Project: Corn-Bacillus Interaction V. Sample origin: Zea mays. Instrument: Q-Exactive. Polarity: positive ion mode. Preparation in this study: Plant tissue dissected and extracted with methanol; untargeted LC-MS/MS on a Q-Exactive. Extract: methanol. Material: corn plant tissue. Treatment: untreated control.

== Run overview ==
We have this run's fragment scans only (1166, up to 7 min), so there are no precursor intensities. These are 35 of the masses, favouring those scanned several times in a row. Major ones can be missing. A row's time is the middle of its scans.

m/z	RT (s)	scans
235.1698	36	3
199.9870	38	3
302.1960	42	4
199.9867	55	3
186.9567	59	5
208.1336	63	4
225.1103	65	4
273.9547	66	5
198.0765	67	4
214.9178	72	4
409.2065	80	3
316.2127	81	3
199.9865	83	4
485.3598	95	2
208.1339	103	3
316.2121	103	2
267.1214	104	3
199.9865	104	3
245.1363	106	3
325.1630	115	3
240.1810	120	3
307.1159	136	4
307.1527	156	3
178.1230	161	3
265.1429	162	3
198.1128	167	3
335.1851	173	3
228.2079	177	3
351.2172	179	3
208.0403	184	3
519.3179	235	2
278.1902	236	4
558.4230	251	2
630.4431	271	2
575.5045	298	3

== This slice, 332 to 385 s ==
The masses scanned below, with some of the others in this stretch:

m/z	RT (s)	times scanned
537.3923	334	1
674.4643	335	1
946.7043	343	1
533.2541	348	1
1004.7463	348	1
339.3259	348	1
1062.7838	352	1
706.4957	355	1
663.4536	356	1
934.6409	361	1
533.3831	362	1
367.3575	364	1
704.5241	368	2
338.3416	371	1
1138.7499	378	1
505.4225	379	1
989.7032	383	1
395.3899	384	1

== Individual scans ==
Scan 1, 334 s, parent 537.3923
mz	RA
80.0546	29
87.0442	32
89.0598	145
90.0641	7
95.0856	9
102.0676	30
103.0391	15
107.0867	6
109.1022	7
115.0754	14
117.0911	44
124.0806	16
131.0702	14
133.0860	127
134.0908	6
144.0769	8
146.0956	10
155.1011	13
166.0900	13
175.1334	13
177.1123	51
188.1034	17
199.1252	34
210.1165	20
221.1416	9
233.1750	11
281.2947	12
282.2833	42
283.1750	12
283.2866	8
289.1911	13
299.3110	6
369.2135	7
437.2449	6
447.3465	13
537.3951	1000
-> Best ion formula, uncertain: C35H53O4+. This scan alone may not settle the call. Estimated probability 0.82.
Fragment ions: 87.0442 = C4H7O2+ | 95.0856 = C7H11+ | 103.0391 = C4H7O3+ | 109.1022 = C8H13+ | 115.0754 = C6H11O2+ | 117.0911 = C6H13O2+ | 131.0702 = C6H11O3+ | 175.1334 = C9H19O3+ | 233.1750 = C12H25O4+ | 447.3465 = C28H47O4+ (C7H6 lost) | 537.3951 = C35H53O4+ precursor

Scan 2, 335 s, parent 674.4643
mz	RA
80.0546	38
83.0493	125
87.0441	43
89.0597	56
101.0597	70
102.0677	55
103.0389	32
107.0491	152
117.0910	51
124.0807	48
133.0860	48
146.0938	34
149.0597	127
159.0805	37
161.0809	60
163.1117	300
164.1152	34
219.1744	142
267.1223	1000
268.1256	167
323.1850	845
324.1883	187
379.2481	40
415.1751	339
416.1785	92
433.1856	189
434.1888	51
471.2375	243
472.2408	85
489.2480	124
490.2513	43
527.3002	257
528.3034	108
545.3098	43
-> [M+NH4]+ of C39H60O8, probably CC(C)(C)c1cc(CCC(=O)OCC(CO)(CO)COC(=O)CCc2cc(C(C)(C)C)c(O)c(C(C)(C)C)c2)cc(C(C)(C)C)c1O. Estimated probability 0.75.
Fragment ions: 83.0493 = C5H7O+ | 87.0441 = C4H7O2+ | 101.0597 = C5H9O2+ | 107.0491 = C7H7O+ hydroxybenzyl | 117.0910 = C6H13O2+ | 149.0597 = C9H9O2+ | 161.0809 = C7H13O4+ | 163.1117 = C11H15O+ | 219.1744 = C15H23O+ (*Cc1cc(C(C)(C)C)c(O)c(C(C)(C)C)c1) | 267.1223 = C14H19O5+ | 323.1850 = C18H27O5+ | 433.1856 = C23H29O8+ | 489.2480 = C27H37O8+ | 545.3098 = C31H45O8+
Ranked candidates for C39H60O8 [M+NH4]+: CC(C)(C)c1cc(CCC(=O)OCC(CO)(CO)COC(=O)CCc2cc(C(C)(C)C)c(O)c(C(C)(C)C)c2)cc(C(C)(C)C)c1O, p=0.75 | other, p=0.25

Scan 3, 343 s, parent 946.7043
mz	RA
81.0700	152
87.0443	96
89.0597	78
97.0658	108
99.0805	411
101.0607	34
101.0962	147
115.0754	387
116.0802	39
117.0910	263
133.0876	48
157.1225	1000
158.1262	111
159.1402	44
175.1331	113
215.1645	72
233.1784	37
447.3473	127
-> Best ion formula, uncertain: C48H100NO16+. Estimated probability 0.57.
Fragment ions: 81.0700 = C6H9+ | 87.0443 = C4H7O2+ | 89.0597 = C4H9O2+ | 97.0658 = C6H9O+ | 99.0805 = C6H11O+ | 101.0962 = C6H13O+ | 115.0754 = C6H11O2+ | 117.0910 = C6H13O2+ | 157.1225 = C9H17O2+ | 175.1331 = C9H19O3+ | 215.1645 = C12H23O3+ | 447.3473 = C28H47O4+
Ranked candidates for C48H96O16 [M+NH4]+: C=CCOCC(C)OCC(C)OCC(C)OCC(C)OCC(C)OCC(C)OCC(C)OCC(C)OCC(C)OCC(C)OCC(C)OCC(C)OCC(C)OCC(C)OCC(C)O (in silico), p=0.10 | C=CCOC(C)COC(C)COC(C)COC(C)COC(C)COC(C)COC(C)COC(C)COC(C)COC(C)COC(C)COC(C)COC(C)COC(C)COC(C)CO (in silico), p=0.04 | other, p=0.86

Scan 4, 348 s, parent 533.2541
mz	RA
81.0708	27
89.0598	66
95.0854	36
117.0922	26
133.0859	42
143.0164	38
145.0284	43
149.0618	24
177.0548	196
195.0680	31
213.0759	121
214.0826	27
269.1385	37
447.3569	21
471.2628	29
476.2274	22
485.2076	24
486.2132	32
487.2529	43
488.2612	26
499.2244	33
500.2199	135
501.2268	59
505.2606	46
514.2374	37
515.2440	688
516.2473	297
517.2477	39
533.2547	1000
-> Losses from the precursor: H2O to 515.2440. By mass alone: 95.0854 C7H11+, 89.0598 C4H9O2+. Tentative formulas, best first: C24H41N2O9S+, score 0.25.

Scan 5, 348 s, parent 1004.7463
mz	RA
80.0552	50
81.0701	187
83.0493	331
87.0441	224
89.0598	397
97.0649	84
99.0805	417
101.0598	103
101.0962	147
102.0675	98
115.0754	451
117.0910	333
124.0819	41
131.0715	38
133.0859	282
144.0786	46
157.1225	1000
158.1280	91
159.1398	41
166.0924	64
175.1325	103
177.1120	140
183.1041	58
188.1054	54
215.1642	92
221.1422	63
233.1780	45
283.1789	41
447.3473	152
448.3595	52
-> By mass alone: 89.0598 C4H9O2+, 87.0441 C4H7O2+, 81.0701 C6H9+. Often a marker: 89.0598 (polyethylene glycol unit); isomers are possible.

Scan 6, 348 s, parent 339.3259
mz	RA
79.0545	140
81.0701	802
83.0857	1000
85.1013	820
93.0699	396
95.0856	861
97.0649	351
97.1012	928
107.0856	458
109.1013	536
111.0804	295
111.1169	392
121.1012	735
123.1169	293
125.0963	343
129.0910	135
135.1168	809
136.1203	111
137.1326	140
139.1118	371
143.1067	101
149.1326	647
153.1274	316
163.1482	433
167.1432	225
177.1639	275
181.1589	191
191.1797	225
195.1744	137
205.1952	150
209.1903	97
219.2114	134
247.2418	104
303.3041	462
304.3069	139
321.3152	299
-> A weak lead: FA 18:1 ester of butanol, C22H42O2, [M+H]+. Estimated probability 0.65.
Fragment ions: 79.0545 = C6H7+ | 81.0701 = C6H9+ | 83.0857 = C6H11+ | 85.1013 = C6H13+ | 93.0699 = C7H9+ | 95.0856 = C7H11+ | 97.0649 = C6H9O+ | 97.1012 = C7H13+ | 107.0856 = C8H11+ | 109.1013 = C8H13+ | 111.0804 = C7H11O+ | 111.1169 = C8H15+ | 121.1012 = C9H13+ | 123.1169 = C9H15+ | 125.0963 = C8H13O+ | 129.0910 = C7H13O2+ | 135.1168 = C10H15+ | 137.1326 = C10H17+ | 139.1118 = C9H15O+ | 143.1067 = C8H15O2+ | 149.1326 = C11H17+ | 153.1274 = C10H17O+ | 163.1482 = C12H19+ | 167.1432 = C11H19O+ | 177.1639 = C13H21+ | 181.1589 = C12H21O+ | 195.1744 = C13H23O+ | 209.1903 = C14H25O+ | 303.3041 = C22H39+ (2 H2O lost) | 321.3152 = C22H41O+ (H2O lost)

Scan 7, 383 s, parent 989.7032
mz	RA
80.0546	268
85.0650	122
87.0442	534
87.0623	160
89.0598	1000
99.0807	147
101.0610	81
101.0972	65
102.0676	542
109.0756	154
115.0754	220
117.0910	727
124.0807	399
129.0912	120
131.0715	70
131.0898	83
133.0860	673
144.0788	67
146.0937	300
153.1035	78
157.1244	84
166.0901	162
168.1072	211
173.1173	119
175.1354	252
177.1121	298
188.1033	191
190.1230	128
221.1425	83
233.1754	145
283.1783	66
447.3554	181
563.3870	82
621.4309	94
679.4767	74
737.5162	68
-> By mass alone: 153.1035 C8H13N2O+, 109.0756 C6H9N2+, 101.0972 C6H13O+, 101.0610 C5H9O2+, 89.0598 C4H9O2+, 87.0442 C4H7O2+. Often a marker: 89.0598 (polyethylene glycol unit); isomers are possible.

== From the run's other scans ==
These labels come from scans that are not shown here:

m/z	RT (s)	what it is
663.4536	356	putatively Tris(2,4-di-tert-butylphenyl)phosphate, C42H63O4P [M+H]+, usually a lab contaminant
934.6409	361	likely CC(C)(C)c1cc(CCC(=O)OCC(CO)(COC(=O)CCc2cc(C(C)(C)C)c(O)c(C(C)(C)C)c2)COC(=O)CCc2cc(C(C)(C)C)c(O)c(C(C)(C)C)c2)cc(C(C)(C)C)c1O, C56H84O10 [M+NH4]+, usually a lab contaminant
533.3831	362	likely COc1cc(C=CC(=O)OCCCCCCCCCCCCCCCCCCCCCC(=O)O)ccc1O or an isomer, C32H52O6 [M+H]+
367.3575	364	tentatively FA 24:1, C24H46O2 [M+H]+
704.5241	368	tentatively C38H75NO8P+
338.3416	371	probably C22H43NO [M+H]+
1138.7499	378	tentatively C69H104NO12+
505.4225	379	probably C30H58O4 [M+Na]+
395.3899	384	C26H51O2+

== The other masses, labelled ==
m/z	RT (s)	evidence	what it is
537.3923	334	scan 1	tentatively C35H53O4+
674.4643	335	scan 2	likely CC(C)(C)c1cc(CCC(=O)OCC(CO)(CO)COC(=O)CCc2cc(C(C)(C)C)c(O)c(C(C)(C)C)c2)cc(C(C)(C)C)c1O, C39H60O8 [M+NH4]+, usually a lab contaminant
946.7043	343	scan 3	tentatively C48H100NO16+
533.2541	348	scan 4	not assigned
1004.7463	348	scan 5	not assigned
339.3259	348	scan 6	tentatively FA 18:1 ester of butanol, C22H42O2 [M+H]+
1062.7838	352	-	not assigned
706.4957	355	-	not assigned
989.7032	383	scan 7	not assigned